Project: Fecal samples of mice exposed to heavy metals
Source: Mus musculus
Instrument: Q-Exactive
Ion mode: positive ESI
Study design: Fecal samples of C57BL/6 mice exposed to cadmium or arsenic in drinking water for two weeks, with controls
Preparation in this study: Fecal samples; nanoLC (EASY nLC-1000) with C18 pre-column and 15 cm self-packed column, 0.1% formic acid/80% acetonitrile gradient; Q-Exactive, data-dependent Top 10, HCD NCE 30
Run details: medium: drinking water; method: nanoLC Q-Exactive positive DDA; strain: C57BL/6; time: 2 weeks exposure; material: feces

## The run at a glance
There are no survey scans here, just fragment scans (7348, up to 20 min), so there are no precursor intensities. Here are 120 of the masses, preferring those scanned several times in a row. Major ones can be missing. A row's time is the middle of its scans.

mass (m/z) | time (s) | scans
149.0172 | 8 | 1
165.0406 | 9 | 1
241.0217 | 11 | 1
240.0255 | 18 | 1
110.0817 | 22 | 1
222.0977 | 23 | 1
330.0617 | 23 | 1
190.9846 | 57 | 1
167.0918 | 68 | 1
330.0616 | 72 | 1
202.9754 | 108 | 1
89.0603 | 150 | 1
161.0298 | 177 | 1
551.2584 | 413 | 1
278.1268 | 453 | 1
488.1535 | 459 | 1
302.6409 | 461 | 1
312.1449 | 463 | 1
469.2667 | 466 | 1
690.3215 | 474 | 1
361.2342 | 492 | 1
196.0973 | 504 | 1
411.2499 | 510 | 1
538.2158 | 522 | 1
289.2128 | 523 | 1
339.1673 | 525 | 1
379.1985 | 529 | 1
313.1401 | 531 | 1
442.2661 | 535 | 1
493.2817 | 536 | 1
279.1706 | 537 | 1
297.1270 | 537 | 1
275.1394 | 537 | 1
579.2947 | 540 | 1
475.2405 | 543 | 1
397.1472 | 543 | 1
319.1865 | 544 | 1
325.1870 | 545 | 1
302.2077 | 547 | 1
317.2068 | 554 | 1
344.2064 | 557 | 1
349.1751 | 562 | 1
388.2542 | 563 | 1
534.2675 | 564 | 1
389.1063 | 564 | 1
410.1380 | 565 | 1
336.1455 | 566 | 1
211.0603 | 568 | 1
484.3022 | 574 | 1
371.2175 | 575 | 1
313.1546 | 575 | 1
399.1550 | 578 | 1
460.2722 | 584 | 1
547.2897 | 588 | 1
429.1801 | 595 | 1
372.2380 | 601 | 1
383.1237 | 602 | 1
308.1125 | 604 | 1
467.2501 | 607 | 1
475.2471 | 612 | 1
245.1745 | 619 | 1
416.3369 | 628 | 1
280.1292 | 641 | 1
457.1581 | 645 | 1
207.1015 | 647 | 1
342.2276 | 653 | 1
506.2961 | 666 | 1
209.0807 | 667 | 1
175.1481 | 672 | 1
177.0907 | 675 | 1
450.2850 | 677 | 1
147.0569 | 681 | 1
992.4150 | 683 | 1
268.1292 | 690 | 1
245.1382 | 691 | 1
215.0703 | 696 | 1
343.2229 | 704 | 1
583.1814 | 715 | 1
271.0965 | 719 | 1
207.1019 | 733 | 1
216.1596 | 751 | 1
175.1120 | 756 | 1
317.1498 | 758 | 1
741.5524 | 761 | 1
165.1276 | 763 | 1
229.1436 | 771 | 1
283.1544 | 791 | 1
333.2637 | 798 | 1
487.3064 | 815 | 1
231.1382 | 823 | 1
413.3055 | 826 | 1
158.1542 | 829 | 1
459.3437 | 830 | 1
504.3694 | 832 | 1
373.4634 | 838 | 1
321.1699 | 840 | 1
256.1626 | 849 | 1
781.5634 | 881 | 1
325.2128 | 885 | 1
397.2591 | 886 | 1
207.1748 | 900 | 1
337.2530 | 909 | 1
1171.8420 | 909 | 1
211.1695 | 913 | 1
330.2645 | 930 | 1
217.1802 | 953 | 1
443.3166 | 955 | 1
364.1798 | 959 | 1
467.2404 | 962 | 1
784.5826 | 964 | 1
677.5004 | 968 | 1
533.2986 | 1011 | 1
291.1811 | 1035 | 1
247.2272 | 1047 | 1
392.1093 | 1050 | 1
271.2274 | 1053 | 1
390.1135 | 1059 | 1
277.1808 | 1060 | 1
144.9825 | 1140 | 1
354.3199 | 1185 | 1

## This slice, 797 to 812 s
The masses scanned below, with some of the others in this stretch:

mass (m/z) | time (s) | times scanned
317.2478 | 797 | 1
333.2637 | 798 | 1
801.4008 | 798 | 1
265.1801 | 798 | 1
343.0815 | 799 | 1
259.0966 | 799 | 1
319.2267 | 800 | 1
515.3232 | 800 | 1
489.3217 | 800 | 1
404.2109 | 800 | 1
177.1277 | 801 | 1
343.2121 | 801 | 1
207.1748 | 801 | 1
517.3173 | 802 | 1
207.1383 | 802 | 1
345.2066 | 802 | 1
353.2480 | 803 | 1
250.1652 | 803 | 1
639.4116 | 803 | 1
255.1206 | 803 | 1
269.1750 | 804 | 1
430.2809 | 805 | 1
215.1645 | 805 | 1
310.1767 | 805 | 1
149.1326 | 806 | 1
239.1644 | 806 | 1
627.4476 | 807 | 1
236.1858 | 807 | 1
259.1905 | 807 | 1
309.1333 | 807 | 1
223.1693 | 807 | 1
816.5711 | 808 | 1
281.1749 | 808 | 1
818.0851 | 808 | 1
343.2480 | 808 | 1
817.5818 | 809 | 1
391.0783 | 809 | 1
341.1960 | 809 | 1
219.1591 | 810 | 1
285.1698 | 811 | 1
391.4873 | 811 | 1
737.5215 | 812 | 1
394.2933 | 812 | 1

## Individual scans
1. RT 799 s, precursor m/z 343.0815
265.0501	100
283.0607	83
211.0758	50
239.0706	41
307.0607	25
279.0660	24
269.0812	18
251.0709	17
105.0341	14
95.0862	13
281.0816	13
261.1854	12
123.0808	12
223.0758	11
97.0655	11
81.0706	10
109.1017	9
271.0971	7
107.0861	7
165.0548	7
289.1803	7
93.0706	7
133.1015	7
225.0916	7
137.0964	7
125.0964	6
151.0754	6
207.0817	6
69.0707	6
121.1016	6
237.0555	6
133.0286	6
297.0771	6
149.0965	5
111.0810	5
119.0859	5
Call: Composition C18H15O7+; not identified further. Estimated probability 1.00.
Fragment ions:
  307.0607: C18H11O5+ loss of 2 H2O
  297.0771: C17H13O5+ loss of CH2O2
  283.0607: C16H11O5+ loss of C2H4O2
  281.0816: C17H13O4+ loss of CH2O3
  279.0660: C17H11O4+ loss of CH2O2 + H2O
  271.0971: C16H15O4+ loss of C2O3
  269.0812: C16H13O4+ loss of C2H2O3
  265.0501: C16H9O4+ loss of C2H6O3
  251.0709: C16H11O3+ loss of C2H4O4
  239.0706: C15H11O3+
  237.0555: C15H9O3+
  225.0916: C15H13O2+
  223.0758: C15H11O2+
  211.0758: C14H11O2+
  207.0817: C15H11O+
  165.0548: C9H9O3+
  133.0286: C8H5O2+
  105.0341: C7H5O+
  97.0655: C6H9O+
  93.0706: C7H9+
  81.0706: C6H9+

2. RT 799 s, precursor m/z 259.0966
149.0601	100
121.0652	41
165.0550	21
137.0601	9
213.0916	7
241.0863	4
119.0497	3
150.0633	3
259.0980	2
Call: Best structure, with high confidence: O-Desmethylangolensin, CC(C(=O)c1ccc(O)cc1O)c1ccc(O)cc1 (C15H14O4, [M+H]+). Estimated probability 0.97. Likely class: Stilbenes.
Fragment ions:
  259.0980: C15H15O4+ precursor
  213.0916: C14H13O2+ loss of CH2O2
  165.0550: C9H9O3+ (piece *C(C)C(=O)c1ccc(O)cc1O)
  149.0601: C9H9O2+ (piece *C(=O)C(C)c1ccc(O)cc1)
  137.0601: C8H9O2+
  121.0652: C8H9O+ (piece *C(C)c1ccc(O)cc1)
Chance of each structure for C15H14O4 [M+H]+:
  O-Desmethylangolensin, CC(C(=O)c1ccc(O)cc1O)c1ccc(O)cc1: 0.97
  something else: 0.03

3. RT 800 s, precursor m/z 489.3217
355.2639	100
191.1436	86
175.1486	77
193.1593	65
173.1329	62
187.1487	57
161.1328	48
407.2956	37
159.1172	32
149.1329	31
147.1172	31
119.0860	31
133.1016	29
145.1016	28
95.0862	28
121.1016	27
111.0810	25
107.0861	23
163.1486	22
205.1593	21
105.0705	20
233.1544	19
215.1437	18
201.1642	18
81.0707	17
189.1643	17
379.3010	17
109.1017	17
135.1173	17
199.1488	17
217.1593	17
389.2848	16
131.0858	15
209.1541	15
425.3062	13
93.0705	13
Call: Tentative composition C29H45O6+. Estimated probability 0.81.
Fragment ions:
  425.3062: C28H41O3+ loss of CH2O2 + H2O
  407.2956: C28H39O2+
  389.2848: C28H37O+
  379.3010: C27H39O+
  355.2639: C24H35O2+
  233.1544: C15H21O2+
  217.1593: C15H21O+
  215.1437: C15H19O+
  209.1541: C13H21O2+
  205.1593: C14H21O+
  201.1642: C15H21+
  199.1488: C15H19+
  193.1593: C13H21O+
  191.1436: C13H19O+
  189.1643: C14H21+
  187.1487: C14H19+
  175.1486: C13H19+
  173.1329: C13H17+
  163.1486: C12H19+
  161.1328: C12H17+
  159.1172: C12H15+
  149.1329: C11H17+
  147.1172: C11H15+
  145.1016: C11H13+
  135.1173: C10H15+
  133.1016: C10H13+
  131.0858: C10H11+
  121.1016: C9H13+
  119.0860: C9H11+
  111.0810: C7H11O+
  109.1017: C8H13+
  107.0861: C8H11+
  105.0705: C8H9+
  95.0862: C7H11+
  93.0705: C7H9+
  81.0707: C6H9+
Chance of each structure for C29H44O6 [M+H]+:
  CC1(C)CCC2(C(=O)O)CCC3=C(CCC4C3(C)CCC3C4(C)CC(O)C(O)C3(C)C(=O)O)C2C1: 0.11
  something else: 0.89

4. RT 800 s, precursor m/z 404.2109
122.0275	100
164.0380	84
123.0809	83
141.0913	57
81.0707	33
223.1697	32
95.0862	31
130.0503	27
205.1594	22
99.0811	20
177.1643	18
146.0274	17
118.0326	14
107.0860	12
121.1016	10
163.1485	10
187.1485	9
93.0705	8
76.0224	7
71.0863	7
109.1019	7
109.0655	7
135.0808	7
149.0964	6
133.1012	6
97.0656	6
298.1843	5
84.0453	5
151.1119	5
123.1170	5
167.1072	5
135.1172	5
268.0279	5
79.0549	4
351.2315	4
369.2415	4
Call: C19H34NO6S+; most likely C19H33NO6S as [M+H]+. No structure assigned. Estimated probability 0.84. Likely class: Carboxylic acids and derivatives.
Fragment ions:
  298.1843: C16H28NO2S+
  223.1697: C14H23O2+
  205.1594: C14H21O+
  187.1485: C14H19+
  177.1643: C13H21+
  167.1072: C10H15O2+
  164.0380: C5H10NO3S+
  163.1485: C12H19+
  151.1119: C10H15O+
  149.0964: C10H13O+
  146.0274: C5H8NO2S+
  141.0913: C8H13O2+
  135.1172: C10H15+
  135.0808: C9H11O+
  133.1012: C10H13+
  130.0503: C5H8NO3+
  123.1170: C9H15+
  123.0809: C8H11O+
  122.0275: C3H8NO2S+
  121.1016: C9H13+
  118.0326: C4H8NOS+
  109.1019: C8H13+
  109.0655: C7H9O+
  107.0860: C8H11+
  99.0811: C6H11O+
  97.0656: C6H9O+
  95.0862: C7H11+
  93.0705: C7H9+
  84.0453: C4H6NO+
  81.0707: C6H9+
  79.0549: C6H7+
  76.0224: C2H6NS+
  71.0863: C5H11+

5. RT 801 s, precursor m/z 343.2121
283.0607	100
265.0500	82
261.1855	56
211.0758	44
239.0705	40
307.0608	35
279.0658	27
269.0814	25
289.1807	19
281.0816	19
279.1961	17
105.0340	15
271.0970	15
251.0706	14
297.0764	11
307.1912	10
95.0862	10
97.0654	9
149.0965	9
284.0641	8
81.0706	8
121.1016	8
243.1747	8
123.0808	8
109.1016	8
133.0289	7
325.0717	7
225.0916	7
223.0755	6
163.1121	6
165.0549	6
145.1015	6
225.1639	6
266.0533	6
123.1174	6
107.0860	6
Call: Composition C18H31O6+; not identified further. A better scan would help confirm this. Much of the strong signal is not assigned to this ion.

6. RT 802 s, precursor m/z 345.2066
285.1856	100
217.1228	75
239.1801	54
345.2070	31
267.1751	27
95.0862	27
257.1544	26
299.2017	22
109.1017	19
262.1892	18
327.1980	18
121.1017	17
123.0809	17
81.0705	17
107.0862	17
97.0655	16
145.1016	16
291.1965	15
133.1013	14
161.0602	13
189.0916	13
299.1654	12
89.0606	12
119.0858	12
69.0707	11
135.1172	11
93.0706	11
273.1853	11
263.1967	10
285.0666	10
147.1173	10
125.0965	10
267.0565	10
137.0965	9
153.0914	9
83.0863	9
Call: Composition C21H29O4+; not identified further. Estimated probability 1.00.
Fragment ions:
  345.2070: C21H29O4+ precursor
  327.1980: C21H27O3+ loss of H2O
  299.2017: C20H27O2+ loss of CH2O2
  299.1654: C19H23O3+ loss of C2H6O
  291.1965: C18H27O3+ loss of C3H2O
  285.1856: C19H25O2+ loss of C2H4O2
  273.1853: C18H25O2+ loss of C3H4O2
  267.1751: C19H23O+ loss of C2H6O3
  257.1544: C17H21O2+ loss of C4H8O2
  239.1801: C18H23+
  217.1228: C14H17O2+
  189.0916: C12H13O2+
  161.0602: C10H9O2+
  153.0914: C9H13O2+
  147.1173: C11H15+
  145.1016: C11H13+
  137.0965: C9H13O+
  135.1172: C10H15+
  133.1013: C10H13+
  125.0965: C8H13O+
  123.0809: C8H11O+
  121.1017: C9H13+
  119.0858: C9H11+
  109.1017: C8H13+
  107.0862: C8H11+
  97.0655: C6H9O+
  95.0862: C7H11+
  93.0706: C7H9+
  83.0863: C6H11+
  81.0705: C6H9+
  69.0707: C5H9+

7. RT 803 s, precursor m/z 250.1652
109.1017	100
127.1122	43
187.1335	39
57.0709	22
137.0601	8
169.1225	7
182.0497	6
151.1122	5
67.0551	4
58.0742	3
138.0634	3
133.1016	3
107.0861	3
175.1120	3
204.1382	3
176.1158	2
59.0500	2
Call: Tentative composition C11H24NO5+. Estimated probability 0.85.
Fragment ions:
  187.1335: C10H19O3+ loss of CH5NO2
  169.1225: C10H17O2+
  151.1122: C10H15O+
  137.0601: C8H9O2+
  127.1122: C8H15O+
  109.1017: C8H13+
  67.0551: C5H7+
  57.0709: C4H9+

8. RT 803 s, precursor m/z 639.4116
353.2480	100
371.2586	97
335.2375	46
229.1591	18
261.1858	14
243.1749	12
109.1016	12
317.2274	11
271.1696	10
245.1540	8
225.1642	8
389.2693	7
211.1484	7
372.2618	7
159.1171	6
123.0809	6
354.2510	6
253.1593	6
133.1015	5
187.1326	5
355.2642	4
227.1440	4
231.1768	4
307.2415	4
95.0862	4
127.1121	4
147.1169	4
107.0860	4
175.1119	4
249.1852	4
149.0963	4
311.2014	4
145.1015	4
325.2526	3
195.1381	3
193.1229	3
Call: Tentative composition C35H59O10+. Estimated probability 0.59.
Fragment ions:
  389.2693: C24H37O4+
  371.2586: C24H35O3+
  355.2642: C24H35O2+
  335.2375: C24H31O+
  317.2274: C24H29+
  271.1696: C18H23O2+
  261.1858: C17H25O2+
  253.1593: C18H21O+
  245.1540: C16H21O2+
  243.1749: C17H23O+
  229.1591: C16H21O+
  227.1440: C16H19O+
  225.1642: C17H21+
  211.1484: C16H19+
  187.1326: C10H19O3+
  159.1171: C12H15+
  133.1015: C10H13+
  127.1121: C8H15O+
  123.0809: C8H11O+
  109.1016: C8H13+
  95.0862: C7H11+

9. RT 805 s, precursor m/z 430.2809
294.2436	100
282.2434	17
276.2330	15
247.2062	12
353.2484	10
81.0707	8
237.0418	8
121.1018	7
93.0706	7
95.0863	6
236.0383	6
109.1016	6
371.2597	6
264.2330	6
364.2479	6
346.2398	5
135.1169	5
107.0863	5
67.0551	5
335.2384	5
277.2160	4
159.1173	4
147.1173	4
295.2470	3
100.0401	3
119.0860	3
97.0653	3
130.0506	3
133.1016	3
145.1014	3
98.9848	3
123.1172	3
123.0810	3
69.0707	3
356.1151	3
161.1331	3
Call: Tentative composition C22H40NO7+. Estimated probability 0.78.
Fragment ions:
  346.2398: C21H32NO3+
  294.2436: C18H32NO2+
  282.2434: C17H32NO2+
  276.2330: C18H30NO+
  264.2330: C17H30NO+
  247.2062: C17H27O+
  135.1169: C10H15+
  121.1018: C9H13+
  109.1016: C8H13+
  107.0863: C8H11+
  95.0863: C7H11+
  93.0706: C7H9+
  81.0707: C6H9+
  67.0551: C5H7+

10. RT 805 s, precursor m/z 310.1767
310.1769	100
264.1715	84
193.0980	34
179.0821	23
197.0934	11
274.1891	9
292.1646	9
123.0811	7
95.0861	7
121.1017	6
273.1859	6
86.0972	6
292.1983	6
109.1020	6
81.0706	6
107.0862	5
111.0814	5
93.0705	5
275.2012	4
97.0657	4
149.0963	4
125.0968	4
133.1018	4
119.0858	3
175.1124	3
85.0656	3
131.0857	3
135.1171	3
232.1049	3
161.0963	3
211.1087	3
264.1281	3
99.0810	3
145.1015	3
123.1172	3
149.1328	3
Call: C15H24N3O4+; most likely C15H23N3O4 as [M+H]+. No structure assigned. Estimated probability 0.95. Likely class: Carboxylic acids and derivatives.
Fragment ions:
  310.1769: C15H24N3O4+ precursor
  264.1715: C14H22N3O2+ loss of CH2O2
  197.0934: C9H13N2O3+
  193.0980: C10H13N2O2+
  179.0821: C9H11N2O2+
  149.0963: C10H13O+
  133.1018: C10H13+
  125.0968: C8H13O+
  123.0811: C8H11O+
  121.1017: C9H13+
  111.0814: C7H11O+
  109.1020: C8H13+
  107.0862: C8H11+
  97.0657: C6H9O+
  95.0861: C7H11+
  93.0705: C7H9+
  86.0972: C5H12N+
  81.0706: C6H9+

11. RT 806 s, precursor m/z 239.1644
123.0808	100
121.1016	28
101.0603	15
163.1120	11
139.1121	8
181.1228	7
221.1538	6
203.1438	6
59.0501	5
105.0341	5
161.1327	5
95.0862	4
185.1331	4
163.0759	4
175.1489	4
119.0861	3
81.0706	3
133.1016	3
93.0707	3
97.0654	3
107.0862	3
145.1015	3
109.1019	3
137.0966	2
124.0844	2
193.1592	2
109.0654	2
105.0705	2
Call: Composition C14H23O3+; not identified further. Estimated probability 0.97.
Fragment ions:
  221.1538: C14H21O2+ loss of H2O
  203.1438: C14H19O+ loss of 2 H2O
  185.1331: C14H17+ loss of 3 H2O
  181.1228: C11H17O2+ loss of C3H6O
  163.1120: C11H15O+ loss of C3H8O2
  161.1327: C12H17+ loss of C2H6O3
  139.1121: C9H15O+
  123.0808: C8H11O+
  121.1016: C9H13+
  105.0341: C7H5O+
  101.0603: C5H9O2+
  95.0862: C7H11+
  59.0501: C3H7O+

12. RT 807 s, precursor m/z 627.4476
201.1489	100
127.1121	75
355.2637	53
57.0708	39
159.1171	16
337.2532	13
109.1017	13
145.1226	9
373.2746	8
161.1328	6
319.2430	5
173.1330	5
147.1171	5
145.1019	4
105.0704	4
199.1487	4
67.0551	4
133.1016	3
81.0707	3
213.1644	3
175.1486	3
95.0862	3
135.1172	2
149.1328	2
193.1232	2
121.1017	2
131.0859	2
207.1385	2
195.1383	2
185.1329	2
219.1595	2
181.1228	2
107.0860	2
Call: Low-mass fragments fit 161.1328 C12H17+, 159.1171 C12H15+, 109.1017 C8H13+, 57.0708 C4H9+.

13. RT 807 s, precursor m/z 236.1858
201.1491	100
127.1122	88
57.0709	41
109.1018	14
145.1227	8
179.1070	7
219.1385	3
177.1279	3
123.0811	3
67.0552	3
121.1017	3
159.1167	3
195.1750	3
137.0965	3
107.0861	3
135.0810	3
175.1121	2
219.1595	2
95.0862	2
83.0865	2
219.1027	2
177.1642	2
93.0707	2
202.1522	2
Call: Composition C11H26NO4+; not identified further. Estimated probability 1.00.
Fragment ions:
  201.1491: C11H21O3+ loss of H2O + NH3
  145.1227: C8H17O2+ loss of C3H9NO2
  127.1122: C8H15O+
  109.1018: C8H13+
  57.0709: C4H9+

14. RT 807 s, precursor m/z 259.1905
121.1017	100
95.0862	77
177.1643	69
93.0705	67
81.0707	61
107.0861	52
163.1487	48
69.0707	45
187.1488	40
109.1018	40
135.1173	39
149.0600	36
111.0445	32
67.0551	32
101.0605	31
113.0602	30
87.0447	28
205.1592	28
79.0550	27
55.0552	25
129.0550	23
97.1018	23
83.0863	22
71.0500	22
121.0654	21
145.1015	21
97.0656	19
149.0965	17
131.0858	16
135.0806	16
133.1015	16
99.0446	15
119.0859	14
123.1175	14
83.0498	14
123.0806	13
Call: C14H27O4+; most likely C14H26O4 as [M+H]+. No structure assigned. Estimated probability 0.89.
Fragment ions:
  205.1592: C14H21O+ loss of 3 H2O
  187.1488: C14H19+
  177.1643: C13H21+
  163.1487: C12H19+
  145.1015: C11H13+
  135.1173: C10H15+
  135.0806: C9H11O+
  133.1015: C10H13+
  131.0858: C10H11+
  129.0550: C6H9O3+
  123.1175: C9H15+
  123.0806: C8H11O+
  121.1017: C9H13+
  121.0654: C8H9O+
  119.0859: C9H11+
  113.0602: C6H9O2+
  111.0445: C6H7O2+
  109.1018: C8H13+
  107.0861: C8H11+
  101.0605: C5H9O2+
  99.0446: C5H7O2+
  97.1018: C7H13+
  97.0656: C6H9O+
  95.0862: C7H11+
  93.0705: C7H9+
  87.0447: C4H7O2+
  83.0863: C6H11+
  83.0498: C5H7O+
  81.0707: C6H9+
  79.0550: C6H7+
  71.0500: C4H7O+
  69.0707: C5H9+
  67.0551: C5H7+
  55.0552: C4H7+

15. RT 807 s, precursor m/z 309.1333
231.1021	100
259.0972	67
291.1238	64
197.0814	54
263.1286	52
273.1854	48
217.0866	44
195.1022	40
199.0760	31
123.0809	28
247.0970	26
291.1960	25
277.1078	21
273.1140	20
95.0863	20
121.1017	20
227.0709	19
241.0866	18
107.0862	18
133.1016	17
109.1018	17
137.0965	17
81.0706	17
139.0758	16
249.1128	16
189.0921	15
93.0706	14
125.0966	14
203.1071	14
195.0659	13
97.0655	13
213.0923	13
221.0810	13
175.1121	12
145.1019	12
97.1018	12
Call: C16H21O6+; most likely C16H20O6 as [M+H]+. No structure assigned. Estimated probability 0.82.
Fragment ions:
  291.1238: C16H19O5+ loss of H2O
  277.1078: C15H17O5+ loss of CH4O
  273.1140: C16H17O4+ loss of 2 H2O
  263.1286: C15H19O4+ loss of CH2O2
  259.0972: C15H15O4+
  249.1128: C14H17O4+ loss of C2H4O2
  247.0970: C14H15O4+ loss of C2H6O2
  241.0866: C15H13O3+
  231.1021: C14H15O3+ loss of C2H6O3
  227.0709: C14H11O3+
  221.0810: C12H13O4+ loss of C4H8O2
  217.0866: C13H13O3+ loss of C3H8O3
  213.0923: C14H13O2+
  203.1071: C13H15O2+
  199.0760: C13H11O2+
  197.0814: C10H13O4+
  195.1022: C11H15O3+
  195.0659: C10H11O4+
  189.0921: C12H13O2+
  175.1121: C12H15O+
  145.1019: C11H13+
  139.0758: C8H11O2+
  137.0965: C9H13O+
  133.1016: C10H13+
  125.0966: C8H13O+
  123.0809: C8H11O+
  121.1017: C9H13+
  109.1018: C8H13+
  107.0862: C8H11+
  97.1018: C7H13+
  97.0655: C6H9O+
  95.0863: C7H11+
  93.0706: C7H9+
  81.0706: C6H9+
Chance of each structure for C16H20O6 [M+H]+:
  COC1=C(OC)C(=O)C(CC=C(C)CCC(=O)O)=C(C)C1=O: 0.10
  COC1=C(OC)C(=O)C(CCC2(C)CCC(=O)O2)=C(C)C1=O: 0.07
  COCC12C(=O)C(OC)=CC(=O)C1CC=C(C)C2CC(=O)O: 0.05
  something else: 0.78

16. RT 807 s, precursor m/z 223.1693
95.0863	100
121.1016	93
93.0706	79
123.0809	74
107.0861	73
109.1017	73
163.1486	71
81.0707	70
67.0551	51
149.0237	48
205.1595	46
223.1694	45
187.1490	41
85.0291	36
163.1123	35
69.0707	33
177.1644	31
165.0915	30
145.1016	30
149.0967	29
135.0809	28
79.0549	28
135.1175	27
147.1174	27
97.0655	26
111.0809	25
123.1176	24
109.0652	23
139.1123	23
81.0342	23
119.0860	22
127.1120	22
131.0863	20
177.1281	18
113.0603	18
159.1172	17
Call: Composition C14H23O2+; not identified further. Estimated probability 1.00.
Fragment ions:
  223.1694: C14H23O2+ precursor
  205.1595: C14H21O+ loss of H2O
  187.1490: C14H19+ loss of 2 H2O
  177.1644: C13H21+ loss of CH2O2
  177.1281: C12H17O+ loss of C2H6O
  165.0915: C10H13O2+ loss of C4H10
  163.1486: C12H19+ loss of C2H4O2
  163.1123: C11H15O+ loss of C3H8O
  159.1172: C12H15+
  149.0967: C10H13O+ loss of C4H10O
  147.1174: C11H15+ loss of C3H8O2
  145.1016: C11H13+
  139.1123: C9H15O+ loss of C5H8O
  135.1175: C10H15+ loss of C4H8O2
  135.0809: C9H11O+ loss of C5H12O
  127.1120: C8H15O+ loss of C6H8O
  123.1176: C9H15+
  123.0809: C8H11O+
  121.1016: C9H13+
  119.0860: C9H11+
  113.0603: C6H9O2+
  111.0809: C7H11O+
  109.1017: C8H13+
  109.0652: C7H9O+
  107.0861: C8H11+
  97.0655: C6H9O+
  95.0863: C7H11+
  93.0706: C7H9+
  85.0291: C4H5O2+
  81.0707: C6H9+
  81.0342: C5H5O+
  79.0549: C6H7+
  69.0707: C5H9+
  67.0551: C5H7+

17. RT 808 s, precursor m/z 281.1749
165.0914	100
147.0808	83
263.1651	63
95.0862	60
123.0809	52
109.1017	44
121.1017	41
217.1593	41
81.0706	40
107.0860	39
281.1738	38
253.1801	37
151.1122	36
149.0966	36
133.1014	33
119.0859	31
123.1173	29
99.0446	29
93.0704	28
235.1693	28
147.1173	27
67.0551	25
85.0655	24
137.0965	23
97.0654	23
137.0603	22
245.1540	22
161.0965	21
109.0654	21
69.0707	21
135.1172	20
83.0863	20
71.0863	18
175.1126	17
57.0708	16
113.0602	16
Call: Composition C16H25O4+; not identified further. Estimated probability 1.00.
Fragment ions:
  281.1738: C16H25O4+ precursor
  263.1651: C16H23O3+ loss of H2O
  253.1801: C15H25O3+ loss of CO
  245.1540: C16H21O2+ loss of 2 H2O
  235.1693: C15H23O2+ loss of CH2O2
  217.1593: C15H21O+ loss of CH2O2 + H2O
  175.1126: C12H15O+
  165.0914: C10H13O2+
  161.0965: C11H13O+
  151.1122: C10H15O+
  149.0966: C10H13O+
  147.1173: C11H15+
  147.0808: C10H11O+
  137.0965: C9H13O+
  137.0603: C8H9O2+
  135.1172: C10H15+
  133.1014: C10H13+
  123.1173: C9H15+
  123.0809: C8H11O+
  121.1017: C9H13+
  119.0859: C9H11+
  113.0602: C6H9O2+
  109.1017: C8H13+
  109.0654: C7H9O+
  107.0860: C8H11+
  99.0446: C5H7O2+
  97.0654: C6H9O+
  95.0862: C7H11+
  93.0704: C7H9+
  85.0655: C5H9O+
  83.0863: C6H11+
  81.0706: C6H9+
  71.0863: C5H11+
  69.0707: C5H9+
  67.0551: C5H7+
  57.0708: C4H9+

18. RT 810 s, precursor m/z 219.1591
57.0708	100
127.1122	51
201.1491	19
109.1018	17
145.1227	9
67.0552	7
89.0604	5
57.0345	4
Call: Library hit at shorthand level: MG 8:0 | C11H22O4 | [M+H]+. (monoacylglycerol).
Fragment ions:
  201.1491: C11H21O3+ loss of H2O
  145.1227: C8H17O2+ loss of C3H6O2
  127.1122: C8H15O+ loss of C3H8O3
  109.1018: C8H13+
  89.0604: C4H9O2+
  67.0552: C5H7+
  57.0708: C4H9+
  57.0345: C3H5O+

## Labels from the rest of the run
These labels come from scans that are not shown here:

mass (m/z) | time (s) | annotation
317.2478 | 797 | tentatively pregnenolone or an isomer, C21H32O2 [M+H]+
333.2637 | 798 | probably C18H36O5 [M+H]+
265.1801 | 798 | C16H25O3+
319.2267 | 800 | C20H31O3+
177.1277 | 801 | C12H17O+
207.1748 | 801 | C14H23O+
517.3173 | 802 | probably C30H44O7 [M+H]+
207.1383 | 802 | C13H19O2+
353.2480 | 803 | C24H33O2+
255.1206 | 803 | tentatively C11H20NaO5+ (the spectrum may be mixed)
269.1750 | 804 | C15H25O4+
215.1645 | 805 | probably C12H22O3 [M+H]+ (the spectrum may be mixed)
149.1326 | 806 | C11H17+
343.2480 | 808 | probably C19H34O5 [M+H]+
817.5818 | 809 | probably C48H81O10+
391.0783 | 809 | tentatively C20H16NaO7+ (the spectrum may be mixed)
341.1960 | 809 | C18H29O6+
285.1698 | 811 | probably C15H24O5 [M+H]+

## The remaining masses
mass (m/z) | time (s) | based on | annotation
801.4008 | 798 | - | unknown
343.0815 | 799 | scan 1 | C18H15O7+
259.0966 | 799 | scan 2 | O-Desmethylangolensin, C15H14O4 [M+H]+
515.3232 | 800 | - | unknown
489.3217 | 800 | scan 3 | tentatively C29H45O6+
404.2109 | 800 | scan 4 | probably C19H33NO6S [M+H]+
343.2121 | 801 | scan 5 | probably C18H31O6+ (the spectrum may be mixed)
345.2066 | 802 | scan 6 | C21H29O4+
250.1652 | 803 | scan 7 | tentatively C11H24NO5+
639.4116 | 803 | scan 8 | tentatively C35H59O10+
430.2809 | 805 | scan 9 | tentatively C22H40NO7+
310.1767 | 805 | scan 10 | probably C15H23N3O4 [M+H]+
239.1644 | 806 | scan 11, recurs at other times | C14H23O3+ (perhaps background, or a peak's tail)
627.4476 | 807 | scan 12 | unknown
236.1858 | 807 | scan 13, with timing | probably [M+NH4]+ of the molecule that gives 219.1591 (putatively MG 8:0)
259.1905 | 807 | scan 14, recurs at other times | probably C14H26O4 [M+H]+ (perhaps background, or a peak's tail)
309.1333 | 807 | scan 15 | probably C16H20O6 [M+H]+
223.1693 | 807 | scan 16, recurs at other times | C14H23O2+ (perhaps background, or a peak's tail)
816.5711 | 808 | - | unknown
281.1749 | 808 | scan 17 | C16H25O4+
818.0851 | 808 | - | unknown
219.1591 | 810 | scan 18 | putatively MG 8:0, C11H22O4 [M+H]+
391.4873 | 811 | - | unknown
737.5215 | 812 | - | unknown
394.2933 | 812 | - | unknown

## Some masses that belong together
- At 810 s, 2 masses probably come from one molecule, putatively MG 8:0 (C11H22O4): 219.1591 [M+H]+ and 236.1858 [M+NH4]+.